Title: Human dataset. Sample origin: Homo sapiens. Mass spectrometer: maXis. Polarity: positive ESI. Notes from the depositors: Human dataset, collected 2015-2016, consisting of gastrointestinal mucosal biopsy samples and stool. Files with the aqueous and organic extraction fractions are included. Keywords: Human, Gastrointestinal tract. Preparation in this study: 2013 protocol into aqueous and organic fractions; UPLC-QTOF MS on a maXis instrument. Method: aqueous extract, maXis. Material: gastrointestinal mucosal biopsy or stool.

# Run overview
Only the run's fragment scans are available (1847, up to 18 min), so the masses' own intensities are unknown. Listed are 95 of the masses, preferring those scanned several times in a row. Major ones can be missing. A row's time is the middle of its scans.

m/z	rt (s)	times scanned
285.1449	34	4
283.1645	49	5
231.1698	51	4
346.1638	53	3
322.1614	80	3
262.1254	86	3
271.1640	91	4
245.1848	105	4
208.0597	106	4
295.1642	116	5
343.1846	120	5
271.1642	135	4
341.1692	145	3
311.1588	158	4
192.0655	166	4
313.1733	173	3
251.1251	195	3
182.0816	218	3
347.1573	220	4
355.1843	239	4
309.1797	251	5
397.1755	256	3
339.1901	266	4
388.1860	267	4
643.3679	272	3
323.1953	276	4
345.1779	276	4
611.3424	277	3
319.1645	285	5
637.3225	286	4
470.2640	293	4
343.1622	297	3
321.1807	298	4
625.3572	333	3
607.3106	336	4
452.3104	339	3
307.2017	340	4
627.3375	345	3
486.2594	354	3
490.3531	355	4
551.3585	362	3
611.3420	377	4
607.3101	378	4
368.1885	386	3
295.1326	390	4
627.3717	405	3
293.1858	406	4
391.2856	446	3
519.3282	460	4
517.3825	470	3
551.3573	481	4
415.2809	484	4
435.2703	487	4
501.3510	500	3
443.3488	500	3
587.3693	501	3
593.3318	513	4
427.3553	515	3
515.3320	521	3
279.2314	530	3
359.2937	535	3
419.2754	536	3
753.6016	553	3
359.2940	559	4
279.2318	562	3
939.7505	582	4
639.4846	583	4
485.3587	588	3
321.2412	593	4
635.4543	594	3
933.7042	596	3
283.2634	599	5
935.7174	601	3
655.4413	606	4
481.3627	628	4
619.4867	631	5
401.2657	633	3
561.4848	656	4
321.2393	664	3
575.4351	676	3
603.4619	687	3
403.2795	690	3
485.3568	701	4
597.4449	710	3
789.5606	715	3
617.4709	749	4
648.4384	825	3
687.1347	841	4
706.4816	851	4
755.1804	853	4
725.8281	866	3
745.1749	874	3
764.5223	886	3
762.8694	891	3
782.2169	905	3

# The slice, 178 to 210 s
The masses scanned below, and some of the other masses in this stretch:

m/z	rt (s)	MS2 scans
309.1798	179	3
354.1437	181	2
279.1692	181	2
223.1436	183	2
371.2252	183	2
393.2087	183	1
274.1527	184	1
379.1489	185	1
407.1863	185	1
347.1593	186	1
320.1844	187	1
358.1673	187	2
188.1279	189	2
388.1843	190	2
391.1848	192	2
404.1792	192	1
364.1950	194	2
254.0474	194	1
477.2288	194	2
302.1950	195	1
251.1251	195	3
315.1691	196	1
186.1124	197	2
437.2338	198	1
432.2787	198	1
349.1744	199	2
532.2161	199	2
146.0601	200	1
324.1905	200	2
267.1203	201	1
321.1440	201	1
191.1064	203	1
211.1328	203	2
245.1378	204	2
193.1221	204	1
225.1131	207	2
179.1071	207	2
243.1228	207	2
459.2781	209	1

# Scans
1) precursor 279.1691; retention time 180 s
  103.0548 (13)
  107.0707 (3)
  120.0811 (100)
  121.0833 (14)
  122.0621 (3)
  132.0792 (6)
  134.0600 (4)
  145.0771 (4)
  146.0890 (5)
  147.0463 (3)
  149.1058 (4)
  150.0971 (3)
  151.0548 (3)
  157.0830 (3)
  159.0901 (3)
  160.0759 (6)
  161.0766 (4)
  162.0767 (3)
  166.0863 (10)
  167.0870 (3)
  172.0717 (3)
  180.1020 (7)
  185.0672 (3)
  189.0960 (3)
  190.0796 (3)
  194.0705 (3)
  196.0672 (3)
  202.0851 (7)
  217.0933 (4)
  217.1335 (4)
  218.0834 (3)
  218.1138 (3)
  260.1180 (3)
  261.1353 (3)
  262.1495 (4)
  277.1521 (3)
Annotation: Assigned ions: 166.0863 C9H12NO2+, 120.0811 C8H10N+, 103.0548 C8H7+. Likely formula C15H22N2O3 ([M+H]+, ion C15H23N2O3+). (p = 0.97).
Ranked candidates for C15H22N2O3 [M+H]+: 2-(pentylcarbamoylamino)-3-phenylpropanoic acid, CCCCCNC(=O)NC(Cc1ccccc1)C(=O)O, p=0.07 | 2-(6-aminohexanoylamino)-3-phenylpropanoic acid, NCCCCCC(=O)NC(Cc1ccccc1)C(=O)O (in silico), p=0.04 | not listed, p=0.89

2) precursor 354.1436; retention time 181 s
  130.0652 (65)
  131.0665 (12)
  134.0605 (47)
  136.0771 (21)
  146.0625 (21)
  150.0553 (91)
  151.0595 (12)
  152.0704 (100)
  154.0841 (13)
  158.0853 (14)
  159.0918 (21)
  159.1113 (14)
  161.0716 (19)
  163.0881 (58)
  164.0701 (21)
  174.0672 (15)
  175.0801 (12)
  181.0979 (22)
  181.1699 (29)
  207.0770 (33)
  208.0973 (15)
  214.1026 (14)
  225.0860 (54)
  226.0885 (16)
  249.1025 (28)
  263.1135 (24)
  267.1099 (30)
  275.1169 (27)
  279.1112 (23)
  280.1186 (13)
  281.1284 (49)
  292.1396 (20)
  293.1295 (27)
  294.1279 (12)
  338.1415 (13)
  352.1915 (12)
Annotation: Precursor loses C2H5NO2 to 279.1112. Assigned product ions: 281.1284 C17H17N2O2+, 225.0860 C10H13N2O4+, 152.0704 C8H10NO2+, 150.0553 C8H8NO2+, 134.0605 C8H8NO+, 130.0652 C9H8N+. Likely formula C19H19N3O4 ([M+H]+, ion C19H20N3O4+). (p = 0.84).
Ranked candidates for C19H19N3O4 [M+H]+: Cc1ncc(CO)c(C2NC(C(=O)O)Cc3c2[nH]c2ccccc32)c1O, p=0.46 | Cc1ncc(CO)c(C=NC(Cc2c[nH]c3ccccc23)C(=O)O)c1O, p=0.09 | O=C(O)C1=CC(=CC=NC(Cc2c[nH]c3ccccc23)C(=O)O)CCN1, p=0.03 | not listed, p=0.42

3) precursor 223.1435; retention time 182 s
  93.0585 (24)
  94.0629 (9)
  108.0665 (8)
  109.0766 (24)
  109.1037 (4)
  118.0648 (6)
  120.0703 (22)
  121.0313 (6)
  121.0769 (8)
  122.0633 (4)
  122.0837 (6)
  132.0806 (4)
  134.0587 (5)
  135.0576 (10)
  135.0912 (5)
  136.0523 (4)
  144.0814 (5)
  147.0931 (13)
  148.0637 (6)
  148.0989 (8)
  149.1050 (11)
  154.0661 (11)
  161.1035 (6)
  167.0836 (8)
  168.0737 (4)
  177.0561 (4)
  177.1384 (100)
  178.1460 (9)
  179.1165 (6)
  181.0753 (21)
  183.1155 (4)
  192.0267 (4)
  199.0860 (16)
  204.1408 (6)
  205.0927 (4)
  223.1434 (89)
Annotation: Peaks explained: 177.1384 C11H17N2+, 109.0766 C6H9N2+. Ion formula C12H19N2O2+; adduct and structure open. (p = 0.93)

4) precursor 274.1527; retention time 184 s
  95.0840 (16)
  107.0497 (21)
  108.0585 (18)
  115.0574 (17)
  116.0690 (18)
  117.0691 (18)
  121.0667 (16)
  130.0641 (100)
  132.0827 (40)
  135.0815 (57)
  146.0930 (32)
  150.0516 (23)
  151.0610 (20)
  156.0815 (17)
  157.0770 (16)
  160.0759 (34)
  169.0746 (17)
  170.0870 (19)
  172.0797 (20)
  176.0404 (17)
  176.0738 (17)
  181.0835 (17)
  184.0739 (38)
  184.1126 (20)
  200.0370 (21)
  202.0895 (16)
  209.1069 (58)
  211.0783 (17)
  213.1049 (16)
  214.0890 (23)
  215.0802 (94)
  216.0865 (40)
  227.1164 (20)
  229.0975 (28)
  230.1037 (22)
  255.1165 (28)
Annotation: Precursor loses C3H9N to 215.0802. Small ions: 135.0815 C9H11O+.

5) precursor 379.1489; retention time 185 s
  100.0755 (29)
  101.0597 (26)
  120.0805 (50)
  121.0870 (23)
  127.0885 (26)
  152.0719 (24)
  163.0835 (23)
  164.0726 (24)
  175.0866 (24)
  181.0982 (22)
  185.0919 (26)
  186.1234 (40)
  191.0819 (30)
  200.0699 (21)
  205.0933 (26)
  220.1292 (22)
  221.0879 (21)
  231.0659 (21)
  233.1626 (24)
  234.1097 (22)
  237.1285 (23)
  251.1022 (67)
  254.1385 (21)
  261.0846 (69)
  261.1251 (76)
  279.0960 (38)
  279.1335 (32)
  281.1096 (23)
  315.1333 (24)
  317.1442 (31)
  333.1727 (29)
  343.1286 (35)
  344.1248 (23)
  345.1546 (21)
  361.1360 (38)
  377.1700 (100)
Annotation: Precursor loses 2 H2O to 343.1286, CH2O2 + H2O to 315.1333. Small ions: 152.0719 C8H10NO2+, 120.0805 C8H10N+. Possible markers: 120.0805 (phenylalanine immonium).

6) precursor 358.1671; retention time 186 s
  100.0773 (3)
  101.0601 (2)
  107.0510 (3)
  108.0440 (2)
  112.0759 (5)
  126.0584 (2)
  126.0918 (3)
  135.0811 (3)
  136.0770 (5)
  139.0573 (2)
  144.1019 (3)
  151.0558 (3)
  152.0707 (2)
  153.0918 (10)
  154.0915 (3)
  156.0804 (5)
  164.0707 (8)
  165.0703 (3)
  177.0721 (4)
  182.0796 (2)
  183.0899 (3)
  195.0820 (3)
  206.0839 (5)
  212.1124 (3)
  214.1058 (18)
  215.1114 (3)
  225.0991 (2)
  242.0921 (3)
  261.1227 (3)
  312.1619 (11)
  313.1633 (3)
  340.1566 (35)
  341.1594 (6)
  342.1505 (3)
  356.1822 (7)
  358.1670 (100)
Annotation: Precursor loses H2O to 340.1566, CH2O2 to 312.1619. Small ions: 156.0804 C11H10N+, 136.0770 C8H10NO+, 135.0811 C9H11O+. Ranked ion formulas (unconfirmed): C17H28NO5S+, score 0.41.

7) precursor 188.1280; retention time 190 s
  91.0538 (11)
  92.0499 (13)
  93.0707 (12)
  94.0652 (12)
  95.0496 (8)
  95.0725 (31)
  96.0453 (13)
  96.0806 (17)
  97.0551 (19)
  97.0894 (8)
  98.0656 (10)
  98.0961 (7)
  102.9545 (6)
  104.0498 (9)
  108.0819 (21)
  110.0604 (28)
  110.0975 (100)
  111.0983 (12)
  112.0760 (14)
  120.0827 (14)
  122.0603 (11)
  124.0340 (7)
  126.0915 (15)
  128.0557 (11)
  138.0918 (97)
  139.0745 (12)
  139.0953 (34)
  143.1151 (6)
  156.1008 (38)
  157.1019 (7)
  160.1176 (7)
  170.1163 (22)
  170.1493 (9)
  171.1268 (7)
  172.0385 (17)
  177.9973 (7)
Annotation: Fragments: 156.1008 C8H14NO2+, 138.0918 C8H12NO+, 110.0975 C7H12N+. Ion formula C9H18NO3+; adduct and structure open. (p = 1.00)

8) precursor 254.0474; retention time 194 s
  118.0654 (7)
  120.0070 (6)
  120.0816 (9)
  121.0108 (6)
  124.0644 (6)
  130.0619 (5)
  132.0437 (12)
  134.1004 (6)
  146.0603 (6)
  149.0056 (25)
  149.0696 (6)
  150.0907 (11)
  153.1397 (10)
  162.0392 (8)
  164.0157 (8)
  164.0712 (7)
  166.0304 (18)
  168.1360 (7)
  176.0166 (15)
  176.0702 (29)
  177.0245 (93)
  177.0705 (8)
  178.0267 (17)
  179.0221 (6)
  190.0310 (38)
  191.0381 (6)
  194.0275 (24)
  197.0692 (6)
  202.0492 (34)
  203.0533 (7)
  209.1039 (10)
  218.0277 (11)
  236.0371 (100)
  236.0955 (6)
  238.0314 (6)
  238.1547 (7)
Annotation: Fragment formulas: 236.0371 C11H10NO3S+, 202.0492 C11H8NO3+, 194.0275 C9H8NO2S+, 190.0310 C10H8NOS+, 176.0702 C10H10NO2+, 149.0056 C8H5OS+. Formula C11H11NO4S ([M+H]+), rings plus double bonds: 7. No structure assigned.

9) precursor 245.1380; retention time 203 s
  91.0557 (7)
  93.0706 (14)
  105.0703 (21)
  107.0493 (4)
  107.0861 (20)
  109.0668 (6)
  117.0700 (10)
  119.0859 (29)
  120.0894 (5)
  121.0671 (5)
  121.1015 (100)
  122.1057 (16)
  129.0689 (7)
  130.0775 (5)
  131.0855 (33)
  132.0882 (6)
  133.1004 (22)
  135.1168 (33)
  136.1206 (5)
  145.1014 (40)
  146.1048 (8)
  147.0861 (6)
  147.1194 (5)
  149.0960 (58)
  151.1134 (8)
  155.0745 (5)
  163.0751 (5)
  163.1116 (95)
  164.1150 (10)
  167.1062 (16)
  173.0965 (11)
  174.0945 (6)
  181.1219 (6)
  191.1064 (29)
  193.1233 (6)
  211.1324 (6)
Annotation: Precursor loses 3 H2O to 191.1064. Likely formula C12H20O5 ([M+H]+, ion C12H21O5+). (p = 0.87)

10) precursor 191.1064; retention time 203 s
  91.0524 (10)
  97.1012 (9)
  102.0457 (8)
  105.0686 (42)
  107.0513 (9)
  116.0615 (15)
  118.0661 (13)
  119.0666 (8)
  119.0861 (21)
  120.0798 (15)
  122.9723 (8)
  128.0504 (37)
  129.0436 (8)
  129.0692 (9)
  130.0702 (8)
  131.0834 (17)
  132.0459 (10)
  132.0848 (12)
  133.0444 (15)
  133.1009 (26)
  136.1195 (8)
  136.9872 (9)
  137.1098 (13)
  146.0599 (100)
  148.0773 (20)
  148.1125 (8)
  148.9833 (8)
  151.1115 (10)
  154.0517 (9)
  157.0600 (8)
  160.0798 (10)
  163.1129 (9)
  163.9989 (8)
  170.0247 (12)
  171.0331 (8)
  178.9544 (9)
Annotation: Small ions: 163.1129 C11H15O+, 133.1009 C10H13+, 119.0861 C9H11+, 118.0661 C8H8N+, 97.1012 C7H13+.

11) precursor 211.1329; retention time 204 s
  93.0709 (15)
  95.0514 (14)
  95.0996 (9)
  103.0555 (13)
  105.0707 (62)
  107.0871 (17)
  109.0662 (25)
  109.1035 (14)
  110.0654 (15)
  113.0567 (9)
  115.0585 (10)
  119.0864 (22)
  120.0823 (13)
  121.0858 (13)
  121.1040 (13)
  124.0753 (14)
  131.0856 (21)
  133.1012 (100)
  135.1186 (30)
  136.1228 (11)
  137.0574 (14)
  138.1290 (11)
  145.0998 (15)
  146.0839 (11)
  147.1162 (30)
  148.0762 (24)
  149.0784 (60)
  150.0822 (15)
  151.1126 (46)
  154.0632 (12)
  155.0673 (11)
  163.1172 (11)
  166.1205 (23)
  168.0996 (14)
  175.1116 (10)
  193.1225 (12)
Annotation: Precursor loses H2O to 193.1225, C2H4O2 to 151.1126. Small ions: 151.1126 C10H15O+, 133.1012 C10H13+, 119.0864 C9H11+, 105.0707 C8H9+, 93.0709 C7H9+.

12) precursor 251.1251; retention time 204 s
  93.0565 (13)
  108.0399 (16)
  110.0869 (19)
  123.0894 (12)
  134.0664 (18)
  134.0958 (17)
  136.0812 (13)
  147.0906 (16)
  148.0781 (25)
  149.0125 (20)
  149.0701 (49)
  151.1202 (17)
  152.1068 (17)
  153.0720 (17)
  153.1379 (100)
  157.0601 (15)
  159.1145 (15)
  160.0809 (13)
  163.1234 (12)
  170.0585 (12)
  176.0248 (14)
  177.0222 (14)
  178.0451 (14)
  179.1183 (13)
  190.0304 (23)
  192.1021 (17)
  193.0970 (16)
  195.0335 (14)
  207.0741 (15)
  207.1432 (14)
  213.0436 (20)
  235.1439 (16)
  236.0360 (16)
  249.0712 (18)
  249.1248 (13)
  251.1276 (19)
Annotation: Tentative composition C12H20NaO4+. This spectrum alone may not be enough to confirm it. Some main peaks are unassigned, so the spectrum may be mixed.

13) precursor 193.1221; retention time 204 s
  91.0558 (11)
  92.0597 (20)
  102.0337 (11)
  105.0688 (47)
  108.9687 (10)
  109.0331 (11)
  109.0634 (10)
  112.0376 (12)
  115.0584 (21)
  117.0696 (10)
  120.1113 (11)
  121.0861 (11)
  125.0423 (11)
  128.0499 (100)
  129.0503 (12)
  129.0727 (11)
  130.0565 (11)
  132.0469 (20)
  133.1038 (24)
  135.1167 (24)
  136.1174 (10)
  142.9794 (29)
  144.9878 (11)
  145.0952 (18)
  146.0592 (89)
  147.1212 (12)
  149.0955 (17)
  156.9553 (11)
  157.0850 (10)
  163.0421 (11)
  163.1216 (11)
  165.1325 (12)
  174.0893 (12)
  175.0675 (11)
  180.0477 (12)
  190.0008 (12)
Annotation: Fragments: 149.0955 C10H13O+, 135.1167 C10H15+, 117.0696 C9H9+, 105.0688 C8H9+. Tentative composition C12H17O2+. Some main peaks are unassigned, so the spectrum may be mixed.

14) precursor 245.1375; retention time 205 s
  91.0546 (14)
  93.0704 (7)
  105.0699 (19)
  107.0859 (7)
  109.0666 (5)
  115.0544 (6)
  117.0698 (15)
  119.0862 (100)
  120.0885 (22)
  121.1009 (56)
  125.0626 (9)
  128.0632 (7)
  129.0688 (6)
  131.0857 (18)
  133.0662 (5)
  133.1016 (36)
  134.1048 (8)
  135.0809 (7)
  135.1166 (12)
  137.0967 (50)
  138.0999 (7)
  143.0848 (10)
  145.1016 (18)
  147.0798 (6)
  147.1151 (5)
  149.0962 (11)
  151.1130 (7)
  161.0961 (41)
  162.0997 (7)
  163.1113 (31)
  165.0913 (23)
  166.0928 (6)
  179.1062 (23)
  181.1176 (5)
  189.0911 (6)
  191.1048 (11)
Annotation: Assigned product ions: 121.1009 C9H13+, 119.0862 C9H11+. Tentative composition C12H21O5+. (p = 0.65)

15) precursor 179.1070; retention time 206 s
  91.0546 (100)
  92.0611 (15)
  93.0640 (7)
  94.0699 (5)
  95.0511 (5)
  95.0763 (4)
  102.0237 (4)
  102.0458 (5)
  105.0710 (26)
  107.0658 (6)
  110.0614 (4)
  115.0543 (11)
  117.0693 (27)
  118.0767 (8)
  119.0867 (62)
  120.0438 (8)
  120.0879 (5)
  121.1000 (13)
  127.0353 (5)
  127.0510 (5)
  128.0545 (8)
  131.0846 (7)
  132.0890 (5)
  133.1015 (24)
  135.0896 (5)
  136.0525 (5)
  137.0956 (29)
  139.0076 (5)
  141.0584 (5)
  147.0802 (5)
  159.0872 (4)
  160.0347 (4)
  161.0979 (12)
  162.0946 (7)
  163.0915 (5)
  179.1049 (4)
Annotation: Assigned product ions: 119.0867 C9H11+, 91.0546 C7H7+. Ion formula C11H15O2+; adduct and structure open. (p = 1.00)

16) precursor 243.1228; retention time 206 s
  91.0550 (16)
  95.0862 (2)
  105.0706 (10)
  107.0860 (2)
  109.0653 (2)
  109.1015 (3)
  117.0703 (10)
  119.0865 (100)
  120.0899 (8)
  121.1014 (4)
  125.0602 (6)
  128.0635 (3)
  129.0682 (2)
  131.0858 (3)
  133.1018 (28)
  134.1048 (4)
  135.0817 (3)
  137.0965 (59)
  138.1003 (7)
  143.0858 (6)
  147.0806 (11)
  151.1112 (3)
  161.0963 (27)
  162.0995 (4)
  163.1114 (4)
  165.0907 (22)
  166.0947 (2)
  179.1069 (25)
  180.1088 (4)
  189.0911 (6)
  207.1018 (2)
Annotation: Fragments: 137.0965 C9H13O+, 133.1018 C10H13+, 119.0865 C9H11+. Likely formula C12H18O5 ([M+H]+, ion C12H19O5+). (p = 0.97)

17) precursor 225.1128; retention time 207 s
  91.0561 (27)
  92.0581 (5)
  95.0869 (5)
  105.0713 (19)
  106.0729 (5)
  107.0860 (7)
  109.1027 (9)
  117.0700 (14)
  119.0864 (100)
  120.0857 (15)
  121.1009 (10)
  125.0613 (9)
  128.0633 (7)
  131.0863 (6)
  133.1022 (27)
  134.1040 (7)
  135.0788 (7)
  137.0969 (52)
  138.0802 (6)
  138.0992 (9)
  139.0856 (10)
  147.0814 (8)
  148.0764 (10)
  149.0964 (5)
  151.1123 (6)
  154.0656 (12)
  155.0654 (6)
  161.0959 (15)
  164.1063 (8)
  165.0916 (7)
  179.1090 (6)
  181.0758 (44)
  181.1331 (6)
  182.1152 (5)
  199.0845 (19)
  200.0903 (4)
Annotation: Tentative composition C12H17O4+. Another ion of the same compound would help confirm this. (p = 0.69)

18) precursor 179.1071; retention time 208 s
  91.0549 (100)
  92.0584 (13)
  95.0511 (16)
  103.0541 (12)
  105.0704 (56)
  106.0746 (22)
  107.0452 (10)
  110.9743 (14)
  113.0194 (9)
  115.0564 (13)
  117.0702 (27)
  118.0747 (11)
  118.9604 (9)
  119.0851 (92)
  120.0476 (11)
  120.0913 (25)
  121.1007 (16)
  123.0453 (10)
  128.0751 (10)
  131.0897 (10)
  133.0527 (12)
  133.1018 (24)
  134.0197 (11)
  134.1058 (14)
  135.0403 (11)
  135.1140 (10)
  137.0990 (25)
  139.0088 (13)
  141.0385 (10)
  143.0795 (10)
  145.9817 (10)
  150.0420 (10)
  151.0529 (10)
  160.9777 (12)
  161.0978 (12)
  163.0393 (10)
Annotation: Fragment formulas: 119.0851 C9H11+, 105.0704 C8H9+, 91.0549 C7H7+. Ion formula C11H15O2+; adduct and structure open. (p = 1.00)

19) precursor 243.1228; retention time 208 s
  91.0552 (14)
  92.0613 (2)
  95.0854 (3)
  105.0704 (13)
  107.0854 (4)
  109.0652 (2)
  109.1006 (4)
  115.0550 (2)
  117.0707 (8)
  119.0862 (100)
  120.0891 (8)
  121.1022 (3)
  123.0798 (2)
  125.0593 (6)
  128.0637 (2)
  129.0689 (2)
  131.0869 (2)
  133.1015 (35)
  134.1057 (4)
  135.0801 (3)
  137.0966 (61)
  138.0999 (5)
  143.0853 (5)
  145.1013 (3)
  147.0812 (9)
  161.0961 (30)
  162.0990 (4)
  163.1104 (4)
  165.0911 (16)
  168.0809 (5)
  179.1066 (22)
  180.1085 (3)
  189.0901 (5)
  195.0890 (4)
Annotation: Likely formula C12H18O5 ([M+H]+, ion C12H19O5+). (p = 0.97)

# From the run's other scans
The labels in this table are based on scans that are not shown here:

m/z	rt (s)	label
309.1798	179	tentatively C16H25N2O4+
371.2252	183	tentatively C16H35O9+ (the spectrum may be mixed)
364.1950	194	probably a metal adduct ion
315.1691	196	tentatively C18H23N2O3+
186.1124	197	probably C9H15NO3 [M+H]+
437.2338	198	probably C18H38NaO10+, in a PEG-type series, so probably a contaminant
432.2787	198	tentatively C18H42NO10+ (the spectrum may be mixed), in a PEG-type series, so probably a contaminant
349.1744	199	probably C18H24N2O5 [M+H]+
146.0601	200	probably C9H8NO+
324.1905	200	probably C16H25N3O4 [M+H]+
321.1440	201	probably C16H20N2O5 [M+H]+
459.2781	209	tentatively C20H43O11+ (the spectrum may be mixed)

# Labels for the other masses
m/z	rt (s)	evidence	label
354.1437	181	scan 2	probably C19H19N3O4 [M+H]+
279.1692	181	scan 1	probably C15H22N2O3 [M+H]+
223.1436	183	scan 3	C12H19N2O2+
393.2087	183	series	likely a PEG-type polymer or detergent, one of a series with steps of C2H4O
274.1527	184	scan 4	not assigned
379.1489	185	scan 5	not assigned
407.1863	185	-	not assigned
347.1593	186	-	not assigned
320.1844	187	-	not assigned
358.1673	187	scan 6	not assigned
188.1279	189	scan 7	C9H18NO3+
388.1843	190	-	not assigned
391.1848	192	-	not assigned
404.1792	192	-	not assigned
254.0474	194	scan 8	probably C11H11NO4S [M+H]+
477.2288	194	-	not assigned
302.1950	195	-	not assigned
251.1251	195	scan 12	tentatively C12H20NaO4+ (the spectrum may be mixed)
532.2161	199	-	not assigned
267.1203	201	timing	probably [M+Na]+ of the molecule that gives 245.1378 (C12H20O5)
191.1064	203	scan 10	not assigned
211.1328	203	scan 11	not assigned
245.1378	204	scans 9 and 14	probably C12H20O5 [M+H]+
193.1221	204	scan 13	tentatively C12H17O2+ (the spectrum may be mixed)
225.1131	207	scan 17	tentatively C12H17O4+
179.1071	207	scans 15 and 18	C11H15O2+
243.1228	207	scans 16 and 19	probably C12H18O5 [M+H]+

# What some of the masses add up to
- At 204 s, 2 masses probably come from one molecule, C12H20O5: 245.1378 [M+H]+ and 267.1203 [M+Na]+.